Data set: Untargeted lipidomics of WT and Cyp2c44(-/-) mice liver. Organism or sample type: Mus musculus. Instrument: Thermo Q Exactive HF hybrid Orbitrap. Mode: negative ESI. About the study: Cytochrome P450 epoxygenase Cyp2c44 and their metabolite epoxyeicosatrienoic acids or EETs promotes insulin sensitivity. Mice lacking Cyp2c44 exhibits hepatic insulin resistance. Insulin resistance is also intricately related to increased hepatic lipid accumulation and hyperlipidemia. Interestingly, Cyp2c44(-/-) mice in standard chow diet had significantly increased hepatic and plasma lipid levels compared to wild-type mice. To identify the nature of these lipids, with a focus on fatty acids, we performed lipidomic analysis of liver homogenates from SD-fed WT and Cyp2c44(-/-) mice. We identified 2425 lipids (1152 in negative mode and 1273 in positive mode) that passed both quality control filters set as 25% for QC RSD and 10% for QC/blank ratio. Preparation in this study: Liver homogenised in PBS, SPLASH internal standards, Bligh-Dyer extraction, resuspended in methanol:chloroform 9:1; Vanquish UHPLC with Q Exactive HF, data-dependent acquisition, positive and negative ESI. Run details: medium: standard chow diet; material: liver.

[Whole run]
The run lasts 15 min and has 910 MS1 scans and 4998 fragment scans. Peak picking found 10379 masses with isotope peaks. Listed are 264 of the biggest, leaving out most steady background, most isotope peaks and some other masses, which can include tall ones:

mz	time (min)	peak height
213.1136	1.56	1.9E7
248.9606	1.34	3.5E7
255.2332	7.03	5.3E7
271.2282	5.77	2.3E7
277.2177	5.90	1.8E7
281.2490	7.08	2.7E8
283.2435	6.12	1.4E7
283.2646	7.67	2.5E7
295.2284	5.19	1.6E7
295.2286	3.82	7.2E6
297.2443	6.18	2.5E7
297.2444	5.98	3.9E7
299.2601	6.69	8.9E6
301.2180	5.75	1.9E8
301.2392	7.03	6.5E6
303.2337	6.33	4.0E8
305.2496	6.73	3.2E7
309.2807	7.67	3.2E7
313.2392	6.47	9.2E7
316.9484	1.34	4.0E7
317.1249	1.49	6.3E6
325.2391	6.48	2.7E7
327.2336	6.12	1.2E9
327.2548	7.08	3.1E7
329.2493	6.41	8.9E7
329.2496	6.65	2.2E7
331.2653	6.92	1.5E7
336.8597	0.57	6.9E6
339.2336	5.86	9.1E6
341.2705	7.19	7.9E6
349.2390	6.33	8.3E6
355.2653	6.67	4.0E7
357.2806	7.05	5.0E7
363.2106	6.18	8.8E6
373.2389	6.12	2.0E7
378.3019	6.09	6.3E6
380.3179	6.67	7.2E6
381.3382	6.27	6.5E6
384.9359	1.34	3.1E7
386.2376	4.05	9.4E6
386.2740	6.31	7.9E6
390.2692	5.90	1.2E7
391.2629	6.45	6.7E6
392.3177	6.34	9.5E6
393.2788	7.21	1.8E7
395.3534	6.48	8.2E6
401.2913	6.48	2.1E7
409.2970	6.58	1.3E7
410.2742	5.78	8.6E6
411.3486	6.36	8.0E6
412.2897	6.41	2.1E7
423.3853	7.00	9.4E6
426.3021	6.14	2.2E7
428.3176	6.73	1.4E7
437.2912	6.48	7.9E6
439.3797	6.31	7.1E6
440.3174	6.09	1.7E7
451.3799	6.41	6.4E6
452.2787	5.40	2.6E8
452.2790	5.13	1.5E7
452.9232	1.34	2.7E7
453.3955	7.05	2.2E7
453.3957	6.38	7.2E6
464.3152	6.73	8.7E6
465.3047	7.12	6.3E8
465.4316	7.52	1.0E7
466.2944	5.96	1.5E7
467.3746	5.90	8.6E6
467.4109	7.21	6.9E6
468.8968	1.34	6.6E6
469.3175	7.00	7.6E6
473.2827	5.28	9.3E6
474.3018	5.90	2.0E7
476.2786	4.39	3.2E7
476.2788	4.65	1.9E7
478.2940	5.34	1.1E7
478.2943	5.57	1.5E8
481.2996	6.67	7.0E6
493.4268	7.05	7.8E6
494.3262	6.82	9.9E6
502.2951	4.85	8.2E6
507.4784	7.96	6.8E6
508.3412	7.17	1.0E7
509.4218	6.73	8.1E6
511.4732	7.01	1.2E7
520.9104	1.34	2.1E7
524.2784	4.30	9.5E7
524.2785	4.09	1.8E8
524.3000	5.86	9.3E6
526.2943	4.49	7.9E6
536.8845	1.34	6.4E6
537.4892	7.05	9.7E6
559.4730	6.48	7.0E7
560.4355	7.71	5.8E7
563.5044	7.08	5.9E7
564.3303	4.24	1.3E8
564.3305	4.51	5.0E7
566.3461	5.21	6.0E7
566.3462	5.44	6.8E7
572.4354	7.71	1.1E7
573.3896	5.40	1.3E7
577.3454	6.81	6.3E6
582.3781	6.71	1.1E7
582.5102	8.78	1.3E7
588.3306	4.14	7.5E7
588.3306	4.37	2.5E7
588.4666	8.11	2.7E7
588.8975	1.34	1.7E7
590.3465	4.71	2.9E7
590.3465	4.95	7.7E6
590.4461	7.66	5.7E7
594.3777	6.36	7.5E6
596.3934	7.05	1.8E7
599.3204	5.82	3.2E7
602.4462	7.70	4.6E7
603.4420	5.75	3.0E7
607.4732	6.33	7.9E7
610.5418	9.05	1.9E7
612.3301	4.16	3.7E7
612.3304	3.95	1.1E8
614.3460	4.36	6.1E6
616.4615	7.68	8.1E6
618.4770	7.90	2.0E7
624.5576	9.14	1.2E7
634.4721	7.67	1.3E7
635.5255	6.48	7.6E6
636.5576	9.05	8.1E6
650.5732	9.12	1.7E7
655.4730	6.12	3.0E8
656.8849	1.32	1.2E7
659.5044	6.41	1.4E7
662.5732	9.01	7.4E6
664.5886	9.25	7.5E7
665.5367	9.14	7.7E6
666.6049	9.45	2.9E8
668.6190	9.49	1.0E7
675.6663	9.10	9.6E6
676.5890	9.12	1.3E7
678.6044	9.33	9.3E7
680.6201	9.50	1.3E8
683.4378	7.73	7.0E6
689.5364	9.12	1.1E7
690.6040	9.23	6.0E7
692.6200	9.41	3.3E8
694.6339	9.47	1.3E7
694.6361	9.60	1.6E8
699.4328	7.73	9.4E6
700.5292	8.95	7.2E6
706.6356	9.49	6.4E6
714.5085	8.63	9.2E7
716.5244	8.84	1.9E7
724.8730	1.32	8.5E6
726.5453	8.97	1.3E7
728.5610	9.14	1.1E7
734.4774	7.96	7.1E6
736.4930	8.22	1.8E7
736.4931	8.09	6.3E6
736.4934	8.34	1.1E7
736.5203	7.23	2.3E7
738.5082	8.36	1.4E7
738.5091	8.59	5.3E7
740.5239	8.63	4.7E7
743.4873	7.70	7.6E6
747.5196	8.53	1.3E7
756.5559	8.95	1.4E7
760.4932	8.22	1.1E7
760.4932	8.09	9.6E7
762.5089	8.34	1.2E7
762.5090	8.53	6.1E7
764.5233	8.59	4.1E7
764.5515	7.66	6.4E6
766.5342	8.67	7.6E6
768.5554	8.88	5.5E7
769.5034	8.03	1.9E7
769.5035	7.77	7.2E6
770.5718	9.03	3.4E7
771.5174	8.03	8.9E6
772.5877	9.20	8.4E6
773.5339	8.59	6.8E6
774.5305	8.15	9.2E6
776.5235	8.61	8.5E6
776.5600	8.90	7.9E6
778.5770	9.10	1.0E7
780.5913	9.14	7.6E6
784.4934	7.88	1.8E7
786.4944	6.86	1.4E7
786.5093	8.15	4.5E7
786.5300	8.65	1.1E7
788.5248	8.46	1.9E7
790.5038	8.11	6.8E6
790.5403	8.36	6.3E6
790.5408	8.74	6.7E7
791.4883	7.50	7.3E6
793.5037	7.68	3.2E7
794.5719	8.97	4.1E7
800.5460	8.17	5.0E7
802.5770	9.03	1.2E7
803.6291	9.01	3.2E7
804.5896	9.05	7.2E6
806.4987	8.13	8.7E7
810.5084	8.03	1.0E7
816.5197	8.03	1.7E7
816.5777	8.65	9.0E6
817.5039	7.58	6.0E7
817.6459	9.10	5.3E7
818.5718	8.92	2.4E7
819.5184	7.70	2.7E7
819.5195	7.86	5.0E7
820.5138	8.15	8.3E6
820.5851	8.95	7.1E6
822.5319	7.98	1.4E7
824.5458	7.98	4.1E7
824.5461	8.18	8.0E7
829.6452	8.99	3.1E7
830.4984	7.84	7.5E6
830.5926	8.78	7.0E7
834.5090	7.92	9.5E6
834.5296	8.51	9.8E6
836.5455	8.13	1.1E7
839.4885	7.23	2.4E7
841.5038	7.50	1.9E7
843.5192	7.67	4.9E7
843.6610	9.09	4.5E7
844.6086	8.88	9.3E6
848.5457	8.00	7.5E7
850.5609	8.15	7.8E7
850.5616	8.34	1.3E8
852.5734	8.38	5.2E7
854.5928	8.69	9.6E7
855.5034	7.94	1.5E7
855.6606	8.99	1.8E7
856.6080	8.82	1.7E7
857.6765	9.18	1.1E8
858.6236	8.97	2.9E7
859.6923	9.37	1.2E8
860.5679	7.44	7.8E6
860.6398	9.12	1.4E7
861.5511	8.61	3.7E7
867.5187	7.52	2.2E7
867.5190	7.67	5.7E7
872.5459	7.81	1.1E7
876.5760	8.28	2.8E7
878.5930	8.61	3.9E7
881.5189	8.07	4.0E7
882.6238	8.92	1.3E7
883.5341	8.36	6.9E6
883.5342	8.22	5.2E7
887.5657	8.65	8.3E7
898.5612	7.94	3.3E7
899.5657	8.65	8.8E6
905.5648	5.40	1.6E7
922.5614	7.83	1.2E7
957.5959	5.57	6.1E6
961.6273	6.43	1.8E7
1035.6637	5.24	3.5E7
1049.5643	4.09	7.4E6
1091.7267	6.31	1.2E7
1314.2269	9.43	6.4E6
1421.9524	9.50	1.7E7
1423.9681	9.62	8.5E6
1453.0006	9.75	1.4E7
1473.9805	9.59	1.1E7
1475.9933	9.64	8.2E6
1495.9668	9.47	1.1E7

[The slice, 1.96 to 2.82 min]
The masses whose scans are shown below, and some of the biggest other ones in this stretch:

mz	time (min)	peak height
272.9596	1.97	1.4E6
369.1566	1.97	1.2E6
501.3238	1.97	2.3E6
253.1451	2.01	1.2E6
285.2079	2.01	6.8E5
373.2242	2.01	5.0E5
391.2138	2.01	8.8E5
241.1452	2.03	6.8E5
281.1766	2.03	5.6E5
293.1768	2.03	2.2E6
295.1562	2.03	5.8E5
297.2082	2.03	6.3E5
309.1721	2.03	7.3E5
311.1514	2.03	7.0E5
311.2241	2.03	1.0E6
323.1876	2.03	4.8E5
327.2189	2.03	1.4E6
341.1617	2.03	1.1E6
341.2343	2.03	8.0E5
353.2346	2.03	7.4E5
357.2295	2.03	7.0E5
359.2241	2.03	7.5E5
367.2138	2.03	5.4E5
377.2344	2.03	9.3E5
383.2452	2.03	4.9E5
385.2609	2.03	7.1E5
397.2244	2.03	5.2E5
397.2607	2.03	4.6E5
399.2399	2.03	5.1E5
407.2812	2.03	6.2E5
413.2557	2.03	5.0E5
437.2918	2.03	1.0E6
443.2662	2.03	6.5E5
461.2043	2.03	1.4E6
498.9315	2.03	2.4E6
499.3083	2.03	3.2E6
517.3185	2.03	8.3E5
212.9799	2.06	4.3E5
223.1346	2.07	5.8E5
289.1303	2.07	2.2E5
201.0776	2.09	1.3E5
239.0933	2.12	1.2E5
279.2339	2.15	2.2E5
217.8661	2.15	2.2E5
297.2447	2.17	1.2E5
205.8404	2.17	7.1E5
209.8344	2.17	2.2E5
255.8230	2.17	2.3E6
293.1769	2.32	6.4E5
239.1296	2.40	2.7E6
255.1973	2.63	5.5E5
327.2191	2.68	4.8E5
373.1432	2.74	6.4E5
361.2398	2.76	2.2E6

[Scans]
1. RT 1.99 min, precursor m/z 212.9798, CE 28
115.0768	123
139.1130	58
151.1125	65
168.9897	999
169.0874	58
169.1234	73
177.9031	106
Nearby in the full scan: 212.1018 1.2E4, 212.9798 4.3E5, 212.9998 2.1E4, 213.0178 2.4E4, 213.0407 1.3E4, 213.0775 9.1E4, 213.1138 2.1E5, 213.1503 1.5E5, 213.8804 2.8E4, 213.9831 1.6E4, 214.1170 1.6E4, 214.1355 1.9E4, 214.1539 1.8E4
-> Likely PFBA, O=C(O)C(F)(F)C(F)(F)C(F)(F)F or a close isomer (C4HF7O2, [M-H]-). The spectrum may be mixed.
Structure candidates for C4HF7O2 [M-H]-, most likely first: PFBA, O=C(O)C(F)(F)C(F)(F)C(F)(F)F 0.48; something else 0.52
Annotated peaks: 168.9897: C3F7- (CO2 lost)

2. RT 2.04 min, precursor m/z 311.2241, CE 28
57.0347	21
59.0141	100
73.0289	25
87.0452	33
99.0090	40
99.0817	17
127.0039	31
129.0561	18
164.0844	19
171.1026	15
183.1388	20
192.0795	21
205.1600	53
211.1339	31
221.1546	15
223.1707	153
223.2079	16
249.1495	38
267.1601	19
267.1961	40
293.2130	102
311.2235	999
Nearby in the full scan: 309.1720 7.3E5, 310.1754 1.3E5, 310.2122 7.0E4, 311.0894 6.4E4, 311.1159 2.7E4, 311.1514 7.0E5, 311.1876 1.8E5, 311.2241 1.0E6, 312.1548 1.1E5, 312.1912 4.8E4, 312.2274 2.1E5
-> Tentatively the lipid FA 18:2;O2 (C18H32O4, [M-H]-). The spectrum may be mixed.
Annotated peaks: 311.2235: C18H31O4- (precursor); 293.2130: C18H29O3- (H2O lost); 267.1961: C16H27O3- (C2H4O lost); 267.1601: C15H23O4- (C3H8 lost); 249.1495: C15H21O3-; 223.2079: C15H27O- (C3H4O3 lost); 223.1707: C14H23O2- (C4H8O2 lost); 221.1546: C14H21O2- (C4H10O2 lost); 211.1339: C12H19O3-; 205.1600: C14H21O-; 183.1388: C11H19O2-; 171.1026: C9H15O3-; 164.0844: C10H12O2-•; 129.0561: C6H9O3-; 127.0039: C5H3O4-; 99.0817: C6H11O-; 99.0090: C4H3O3-; 87.0452: C4H7O2-; 73.0289: C3H5O2-; 59.0141: C2H3O2-; 57.0347: C3H5O-

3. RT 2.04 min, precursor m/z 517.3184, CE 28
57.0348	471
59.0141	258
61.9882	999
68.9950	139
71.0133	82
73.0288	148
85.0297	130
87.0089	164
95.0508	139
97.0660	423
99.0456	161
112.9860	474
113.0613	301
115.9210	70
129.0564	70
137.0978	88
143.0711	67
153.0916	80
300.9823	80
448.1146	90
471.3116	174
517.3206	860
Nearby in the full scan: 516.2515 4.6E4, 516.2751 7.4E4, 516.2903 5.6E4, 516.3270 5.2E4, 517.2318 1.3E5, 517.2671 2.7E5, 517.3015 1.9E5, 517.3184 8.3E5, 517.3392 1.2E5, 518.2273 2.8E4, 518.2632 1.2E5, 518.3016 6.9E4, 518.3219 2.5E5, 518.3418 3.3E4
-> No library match. Formula: undetermined. Precursor loses CH2O2 to 471.3116. Fragments with one fitting formula: 137.0978 C9H13O-, 129.0564 C6H9O3-, 113.0613 C6H9O2-, 99.0456 C5H7O2-, 97.0660 C6H9O-, 95.0508 C6H7O-, 87.0089 C3H3O3-, 85.0297 C4H5O2-, 59.0141 C2H3O2-, 57.0348 C3H5O-.

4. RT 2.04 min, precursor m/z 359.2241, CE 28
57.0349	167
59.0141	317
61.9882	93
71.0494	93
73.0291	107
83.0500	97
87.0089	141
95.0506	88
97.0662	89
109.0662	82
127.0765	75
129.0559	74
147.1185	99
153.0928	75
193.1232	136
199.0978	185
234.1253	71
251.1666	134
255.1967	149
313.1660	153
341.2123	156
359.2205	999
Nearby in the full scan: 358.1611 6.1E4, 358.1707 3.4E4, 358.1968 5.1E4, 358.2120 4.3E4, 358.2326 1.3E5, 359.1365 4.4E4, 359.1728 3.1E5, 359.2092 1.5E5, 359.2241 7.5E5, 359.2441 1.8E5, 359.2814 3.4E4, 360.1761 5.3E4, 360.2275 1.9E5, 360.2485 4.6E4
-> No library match. Tentative formulas, best first: C22H31O4-, score 0.93. Under C22H31O4-: peaks explained: 341.2123 C22H29O3-, 255.1967 C15H27O3-, 251.1666 C15H23O3-, 199.0978 C10H15O4-, 193.1232 C12H17O2-, 153.0928 C9H13O2-, 147.1185 C11H15-, 129.0559 C6H9O3-, 127.0765 C7H11O2-, 109.0662 C7H9O-, 97.0662 C6H9O-, 95.0506 C6H7O-, 87.0089 C3H3O3-, 83.0500 C5H7O-, 73.0291 C3H5O2-, 71.0494 C4H7O-, 59.0141 C2H3O2-, 57.0349 C3H5O-. The spectrum may be mixed.

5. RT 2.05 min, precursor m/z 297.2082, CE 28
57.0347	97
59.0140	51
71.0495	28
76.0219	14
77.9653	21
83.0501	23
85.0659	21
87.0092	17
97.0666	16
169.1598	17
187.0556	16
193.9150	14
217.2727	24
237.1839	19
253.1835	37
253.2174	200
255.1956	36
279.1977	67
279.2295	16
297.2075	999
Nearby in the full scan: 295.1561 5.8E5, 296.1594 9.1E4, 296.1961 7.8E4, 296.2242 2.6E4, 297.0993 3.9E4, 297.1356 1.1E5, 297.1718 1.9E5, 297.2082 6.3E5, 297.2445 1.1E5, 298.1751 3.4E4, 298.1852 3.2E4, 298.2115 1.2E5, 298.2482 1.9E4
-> The ion is C17H29O4-.
Annotated peaks: 297.2075: C17H29O4- (precursor); 279.1977: C17H27O3- (H2O lost); 253.2174: C16H29O2- (CO2 lost); 169.1598: C11H21O-; 97.0666: C6H9O-; 87.0092: C3H3O3-; 85.0659: C5H9O-; 83.0501: C5H7O-; 71.0495: C4H7O-; 59.0140: C2H3O2-; 57.0347: C3H5O-

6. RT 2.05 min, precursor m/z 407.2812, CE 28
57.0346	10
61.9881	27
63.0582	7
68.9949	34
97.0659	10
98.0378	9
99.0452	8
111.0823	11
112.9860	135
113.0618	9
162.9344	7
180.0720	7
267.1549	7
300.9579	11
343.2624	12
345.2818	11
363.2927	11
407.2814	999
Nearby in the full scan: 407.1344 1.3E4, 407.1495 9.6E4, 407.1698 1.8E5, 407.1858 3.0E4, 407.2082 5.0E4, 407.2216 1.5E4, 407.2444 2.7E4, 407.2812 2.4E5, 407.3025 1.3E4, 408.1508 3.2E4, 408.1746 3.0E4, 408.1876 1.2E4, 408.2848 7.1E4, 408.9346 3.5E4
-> Ion formula probably C24H39O5-. The spectrum may be mixed.

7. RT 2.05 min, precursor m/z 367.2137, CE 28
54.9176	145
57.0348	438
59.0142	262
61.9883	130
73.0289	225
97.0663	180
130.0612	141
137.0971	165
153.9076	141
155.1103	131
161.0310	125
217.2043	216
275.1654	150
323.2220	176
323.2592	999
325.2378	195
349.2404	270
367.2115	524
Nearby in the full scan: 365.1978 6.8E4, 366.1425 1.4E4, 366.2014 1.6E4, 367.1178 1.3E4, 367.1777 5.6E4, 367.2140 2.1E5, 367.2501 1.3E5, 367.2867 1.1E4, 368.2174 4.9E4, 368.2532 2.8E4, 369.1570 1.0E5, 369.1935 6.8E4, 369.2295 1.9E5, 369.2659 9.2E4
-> Ion formula probably C20H31O6-. A better scan would help confirm this. The spectrum may be mixed.

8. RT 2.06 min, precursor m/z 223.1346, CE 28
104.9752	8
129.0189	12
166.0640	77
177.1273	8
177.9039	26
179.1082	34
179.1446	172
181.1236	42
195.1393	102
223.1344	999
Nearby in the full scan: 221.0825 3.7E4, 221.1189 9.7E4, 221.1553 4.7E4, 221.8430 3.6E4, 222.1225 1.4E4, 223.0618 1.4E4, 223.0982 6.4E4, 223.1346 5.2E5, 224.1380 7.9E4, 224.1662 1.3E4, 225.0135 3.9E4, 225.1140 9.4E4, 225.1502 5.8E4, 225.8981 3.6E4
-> The ion is C13H19O3-.
Annotated peaks: 223.1344: C13H19O3- (precursor); 195.1393: C12H19O2- (CO lost); 181.1236: C11H17O2- (C2H2O lost); 179.1446: C12H19O- (CO2 lost); 179.1082: C11H15O2- (C2H4O lost); 166.0640: C9H10O3-•

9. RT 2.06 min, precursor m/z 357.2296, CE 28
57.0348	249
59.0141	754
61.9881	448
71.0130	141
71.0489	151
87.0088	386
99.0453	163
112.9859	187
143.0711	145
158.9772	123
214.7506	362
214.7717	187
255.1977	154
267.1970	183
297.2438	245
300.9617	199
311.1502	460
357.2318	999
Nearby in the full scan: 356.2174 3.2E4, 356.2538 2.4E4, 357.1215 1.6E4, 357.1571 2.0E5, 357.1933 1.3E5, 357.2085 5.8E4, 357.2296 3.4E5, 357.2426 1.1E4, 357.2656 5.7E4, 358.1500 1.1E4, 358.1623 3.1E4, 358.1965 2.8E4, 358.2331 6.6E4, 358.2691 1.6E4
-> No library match. Formula: undetermined. Fragments with one fitting formula: 99.0453 C5H7O2-, 87.0088 C3H3O3-, 59.0141 C2H3O2-, 57.0348 C3H5O-. The spectrum may be mixed.

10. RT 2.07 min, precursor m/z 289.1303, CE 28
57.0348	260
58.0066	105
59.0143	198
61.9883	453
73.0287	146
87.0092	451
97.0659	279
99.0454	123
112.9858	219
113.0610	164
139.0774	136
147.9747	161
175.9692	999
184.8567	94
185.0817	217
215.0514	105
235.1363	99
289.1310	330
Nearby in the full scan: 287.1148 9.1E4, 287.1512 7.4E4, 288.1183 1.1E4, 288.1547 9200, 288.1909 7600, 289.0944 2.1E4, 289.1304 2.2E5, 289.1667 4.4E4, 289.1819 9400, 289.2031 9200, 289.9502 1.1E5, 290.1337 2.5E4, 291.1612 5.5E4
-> Ion formula probably C13H21O7-. A better scan would help confirm this.
Annotated peaks: 289.1310: C13H21O7- (precursor); 185.0817: C9H13O4-; 139.0774: C8H11O2-; 113.0610: C6H9O2-; 99.0454: C5H7O2-; 97.0659: C6H9O-; 87.0092: C3H3O3-; 73.0287: C3H5O2-; 59.0143: C2H3O2-; 57.0348: C3H5O-

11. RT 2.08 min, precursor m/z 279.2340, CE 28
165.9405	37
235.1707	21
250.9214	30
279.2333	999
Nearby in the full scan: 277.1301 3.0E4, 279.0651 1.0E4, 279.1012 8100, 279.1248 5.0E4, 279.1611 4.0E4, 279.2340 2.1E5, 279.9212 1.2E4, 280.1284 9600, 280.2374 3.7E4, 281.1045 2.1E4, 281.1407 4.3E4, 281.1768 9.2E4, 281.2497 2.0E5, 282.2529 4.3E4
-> Ion formula probably C18H31O2-. A better scan would help confirm this.

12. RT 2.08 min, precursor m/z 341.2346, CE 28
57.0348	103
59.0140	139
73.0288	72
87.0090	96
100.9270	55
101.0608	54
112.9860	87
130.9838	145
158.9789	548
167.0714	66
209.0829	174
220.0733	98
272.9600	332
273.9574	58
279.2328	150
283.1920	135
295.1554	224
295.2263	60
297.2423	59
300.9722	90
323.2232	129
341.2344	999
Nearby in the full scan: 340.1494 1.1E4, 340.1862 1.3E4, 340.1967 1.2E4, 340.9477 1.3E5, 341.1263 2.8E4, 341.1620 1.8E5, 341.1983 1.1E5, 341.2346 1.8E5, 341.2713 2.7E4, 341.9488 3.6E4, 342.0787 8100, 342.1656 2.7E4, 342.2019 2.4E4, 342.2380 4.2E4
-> Ion formula probably C19H33O5-. A better scan would help confirm this. The spectrum may be mixed.

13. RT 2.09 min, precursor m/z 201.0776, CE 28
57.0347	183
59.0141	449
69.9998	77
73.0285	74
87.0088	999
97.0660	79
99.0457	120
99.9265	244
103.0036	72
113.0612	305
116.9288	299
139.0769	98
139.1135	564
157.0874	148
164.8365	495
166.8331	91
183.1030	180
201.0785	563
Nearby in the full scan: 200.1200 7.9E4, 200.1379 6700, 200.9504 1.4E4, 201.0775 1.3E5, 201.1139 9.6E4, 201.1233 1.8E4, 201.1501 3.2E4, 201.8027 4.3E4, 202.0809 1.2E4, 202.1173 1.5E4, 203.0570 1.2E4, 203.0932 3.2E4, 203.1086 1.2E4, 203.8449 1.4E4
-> Ion formula probably C9H13O5-. This spectrum alone may not be enough to confirm it. The spectrum may be mixed.
Annotated peaks: 201.0785: C9H13O5- (precursor); 157.0874: C8H13O3- (CO2 lost); 139.0769: C8H11O2- (CH2O3 lost); 113.0612: C6H9O2- (C3H4O3 lost); 103.0036: C3H3O4- (C6H10O lost); 99.0457: C5H7O2-; 97.0660: C6H9O-; 87.0088: C3H3O3-; 59.0141: C2H3O2-; 57.0347: C3H5O-

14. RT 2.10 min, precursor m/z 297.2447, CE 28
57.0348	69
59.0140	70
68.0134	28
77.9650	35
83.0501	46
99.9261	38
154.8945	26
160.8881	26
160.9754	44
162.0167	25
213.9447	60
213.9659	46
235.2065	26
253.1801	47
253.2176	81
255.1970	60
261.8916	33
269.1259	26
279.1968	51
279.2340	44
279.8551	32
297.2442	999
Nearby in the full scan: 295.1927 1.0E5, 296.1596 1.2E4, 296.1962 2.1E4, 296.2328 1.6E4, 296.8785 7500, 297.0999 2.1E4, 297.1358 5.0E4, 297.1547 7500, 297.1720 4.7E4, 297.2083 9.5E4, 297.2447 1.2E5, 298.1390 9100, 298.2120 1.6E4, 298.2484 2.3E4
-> Ion formula probably C18H33O3-. The spectrum may be mixed.

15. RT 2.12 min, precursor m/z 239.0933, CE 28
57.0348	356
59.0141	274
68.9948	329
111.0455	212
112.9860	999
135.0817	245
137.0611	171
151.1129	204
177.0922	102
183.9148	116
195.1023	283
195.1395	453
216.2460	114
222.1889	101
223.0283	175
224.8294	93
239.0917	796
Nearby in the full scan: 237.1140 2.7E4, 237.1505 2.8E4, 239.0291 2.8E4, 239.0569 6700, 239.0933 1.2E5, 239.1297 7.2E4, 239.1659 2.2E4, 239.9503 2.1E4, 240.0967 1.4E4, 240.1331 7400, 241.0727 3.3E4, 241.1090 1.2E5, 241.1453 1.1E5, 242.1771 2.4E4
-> The ion is C12H15O5-. A better scan would help confirm this. The spectrum may be mixed.

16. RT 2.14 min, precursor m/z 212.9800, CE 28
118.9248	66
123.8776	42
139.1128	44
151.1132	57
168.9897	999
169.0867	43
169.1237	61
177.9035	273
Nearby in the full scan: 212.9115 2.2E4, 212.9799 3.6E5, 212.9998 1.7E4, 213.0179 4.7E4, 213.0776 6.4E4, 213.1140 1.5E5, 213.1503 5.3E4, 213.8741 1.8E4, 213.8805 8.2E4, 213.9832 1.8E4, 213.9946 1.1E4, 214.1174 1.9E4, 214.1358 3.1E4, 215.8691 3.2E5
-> Likely PFBA, O=C(O)C(F)(F)C(F)(F)C(F)(F)F or a close isomer (C4HF7O2, [M-H]-). Class: Alkyl halides. The spectrum may be mixed.
Structure candidates for C4HF7O2 [M-H]-, most likely first: PFBA, O=C(O)C(F)(F)C(F)(F)C(F)(F)F 0.48; something else 0.52
Annotated peaks: 168.9897: C3F7- (CO2 lost)

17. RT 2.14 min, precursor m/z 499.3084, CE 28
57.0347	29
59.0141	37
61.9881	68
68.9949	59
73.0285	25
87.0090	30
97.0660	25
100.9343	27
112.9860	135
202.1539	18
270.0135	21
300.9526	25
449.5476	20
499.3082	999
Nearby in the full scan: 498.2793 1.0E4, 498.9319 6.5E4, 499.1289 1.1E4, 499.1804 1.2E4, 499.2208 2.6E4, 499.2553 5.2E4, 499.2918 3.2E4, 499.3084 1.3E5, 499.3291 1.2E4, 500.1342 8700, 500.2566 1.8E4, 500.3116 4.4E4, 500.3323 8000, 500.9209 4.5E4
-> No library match. Formula: undetermined. Fragments with one fitting formula: 97.0660 C6H9O-, 87.0090 C3H3O3-, 59.0141 C2H3O2-, 57.0347 C3H5O-. The spectrum may be mixed.

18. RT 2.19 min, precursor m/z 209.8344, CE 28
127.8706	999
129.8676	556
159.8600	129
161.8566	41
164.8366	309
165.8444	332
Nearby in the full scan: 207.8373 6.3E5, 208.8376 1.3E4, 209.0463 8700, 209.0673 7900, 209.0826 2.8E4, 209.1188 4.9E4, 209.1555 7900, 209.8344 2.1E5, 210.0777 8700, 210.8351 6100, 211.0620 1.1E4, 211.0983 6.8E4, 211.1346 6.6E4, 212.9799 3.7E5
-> Reads as inorganic or metal-containing ion.

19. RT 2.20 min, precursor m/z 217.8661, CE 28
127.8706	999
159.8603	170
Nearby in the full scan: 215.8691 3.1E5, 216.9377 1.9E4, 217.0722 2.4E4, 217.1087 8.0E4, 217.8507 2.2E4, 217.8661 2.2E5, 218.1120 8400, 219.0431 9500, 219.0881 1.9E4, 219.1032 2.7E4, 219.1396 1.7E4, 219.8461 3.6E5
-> Reads as inorganic or metal-containing ion.

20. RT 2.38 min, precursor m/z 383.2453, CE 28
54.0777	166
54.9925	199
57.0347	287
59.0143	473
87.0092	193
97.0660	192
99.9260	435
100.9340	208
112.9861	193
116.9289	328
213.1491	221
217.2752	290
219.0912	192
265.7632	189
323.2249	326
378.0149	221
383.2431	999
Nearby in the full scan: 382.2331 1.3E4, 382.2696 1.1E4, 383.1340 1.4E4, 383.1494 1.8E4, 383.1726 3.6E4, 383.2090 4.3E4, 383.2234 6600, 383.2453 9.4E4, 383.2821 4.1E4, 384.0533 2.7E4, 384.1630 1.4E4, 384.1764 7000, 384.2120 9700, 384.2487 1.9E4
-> Ion formula probably C21H35O6-. A better scan would help confirm this. The spectrum may be mixed.

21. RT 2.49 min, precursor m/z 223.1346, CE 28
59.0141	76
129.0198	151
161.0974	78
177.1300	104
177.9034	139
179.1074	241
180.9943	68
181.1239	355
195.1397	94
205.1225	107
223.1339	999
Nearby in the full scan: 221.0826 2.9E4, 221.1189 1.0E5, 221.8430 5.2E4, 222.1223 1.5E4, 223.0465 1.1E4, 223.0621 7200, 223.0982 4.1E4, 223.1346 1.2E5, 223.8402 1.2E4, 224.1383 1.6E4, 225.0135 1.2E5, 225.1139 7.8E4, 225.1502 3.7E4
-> The ion is C13H19O3-.
Annotated peaks: 223.1339: C13H19O3- (precursor); 195.1397: C12H19O2- (CO lost); 181.1239: C11H17O2- (C2H2O lost); 179.1074: C11H15O2- (C2H4O lost); 161.0974: C11H13O- (C2H6O2 lost); 59.0141: C2H3O2-

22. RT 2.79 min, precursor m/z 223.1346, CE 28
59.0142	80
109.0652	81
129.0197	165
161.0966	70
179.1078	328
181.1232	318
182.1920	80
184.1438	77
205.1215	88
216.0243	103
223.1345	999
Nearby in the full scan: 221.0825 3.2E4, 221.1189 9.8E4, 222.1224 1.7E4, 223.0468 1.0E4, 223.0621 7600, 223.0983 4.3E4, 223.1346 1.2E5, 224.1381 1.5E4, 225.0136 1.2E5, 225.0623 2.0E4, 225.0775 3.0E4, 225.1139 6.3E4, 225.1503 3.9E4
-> Ion formula probably C13H19O3-. A better scan would help confirm this.
Annotated peaks: 223.1345: C13H19O3- (precursor); 181.1232: C11H17O2- (C2H2O lost); 179.1078: C11H15O2- (C2H4O lost); 161.0966: C11H13O- (C2H6O2 lost); 109.0652: C7H9O-; 59.0142: C2H3O2-

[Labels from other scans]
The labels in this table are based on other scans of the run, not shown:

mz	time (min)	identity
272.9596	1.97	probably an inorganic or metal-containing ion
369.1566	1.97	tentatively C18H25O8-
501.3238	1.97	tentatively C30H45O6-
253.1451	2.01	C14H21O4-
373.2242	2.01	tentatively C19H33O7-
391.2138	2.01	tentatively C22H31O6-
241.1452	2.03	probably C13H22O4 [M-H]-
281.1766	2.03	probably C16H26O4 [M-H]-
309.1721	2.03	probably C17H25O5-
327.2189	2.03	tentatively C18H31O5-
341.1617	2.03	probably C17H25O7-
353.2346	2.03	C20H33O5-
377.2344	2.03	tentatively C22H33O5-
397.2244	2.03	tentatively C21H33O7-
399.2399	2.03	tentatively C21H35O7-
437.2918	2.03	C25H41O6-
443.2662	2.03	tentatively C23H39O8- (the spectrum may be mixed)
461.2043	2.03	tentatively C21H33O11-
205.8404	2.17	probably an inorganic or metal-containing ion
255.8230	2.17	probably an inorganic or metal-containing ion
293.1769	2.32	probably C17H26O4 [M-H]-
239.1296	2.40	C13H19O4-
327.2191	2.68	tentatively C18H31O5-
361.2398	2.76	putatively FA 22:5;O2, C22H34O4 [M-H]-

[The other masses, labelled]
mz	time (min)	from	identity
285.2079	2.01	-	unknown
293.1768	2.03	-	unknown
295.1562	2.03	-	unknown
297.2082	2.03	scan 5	C17H29O4-
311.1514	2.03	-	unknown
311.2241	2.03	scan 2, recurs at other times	tentatively FA 18:2;O2, C18H32O4 [M-H]- (the spectrum may be mixed) (perhaps background, or a peak's tail)
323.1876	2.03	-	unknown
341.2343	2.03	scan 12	tentatively C19H33O5- (the spectrum may be mixed)
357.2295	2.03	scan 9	unknown
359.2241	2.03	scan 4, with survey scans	probably an isotope peak of 357.2295
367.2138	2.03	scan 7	tentatively C20H31O6- (the spectrum may be mixed)
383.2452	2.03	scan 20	tentatively C21H35O6- (the spectrum may be mixed)
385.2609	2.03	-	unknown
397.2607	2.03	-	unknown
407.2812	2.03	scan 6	tentatively C24H39O5- (the spectrum may be mixed)
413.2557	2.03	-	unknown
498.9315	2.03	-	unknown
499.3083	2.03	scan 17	unknown
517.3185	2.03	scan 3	unknown
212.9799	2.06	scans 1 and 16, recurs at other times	likely PFBA or an isomer, C4HF7O2 [M-H]- (the spectrum may be mixed), usually a lab contaminant (perhaps background, or a peak's tail)
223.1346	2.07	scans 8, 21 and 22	C13H19O3-
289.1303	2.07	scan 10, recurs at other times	tentatively C13H21O7- (perhaps background, or a peak's tail)
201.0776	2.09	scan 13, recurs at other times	tentatively C9H13O5- (the spectrum may be mixed) (perhaps background, or a peak's tail)
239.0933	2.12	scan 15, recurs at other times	probably C12H15O5- (the spectrum may be mixed) (perhaps background, or a peak's tail)
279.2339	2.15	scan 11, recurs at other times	tentatively C18H31O2- (perhaps background, or a peak's tail)
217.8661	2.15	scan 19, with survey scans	probably an isotope peak of 215.8691
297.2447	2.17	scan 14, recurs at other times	tentatively C18H33O3- (the spectrum may be mixed) (perhaps background, or a peak's tail)
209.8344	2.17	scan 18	probably an inorganic or metal-containing ion
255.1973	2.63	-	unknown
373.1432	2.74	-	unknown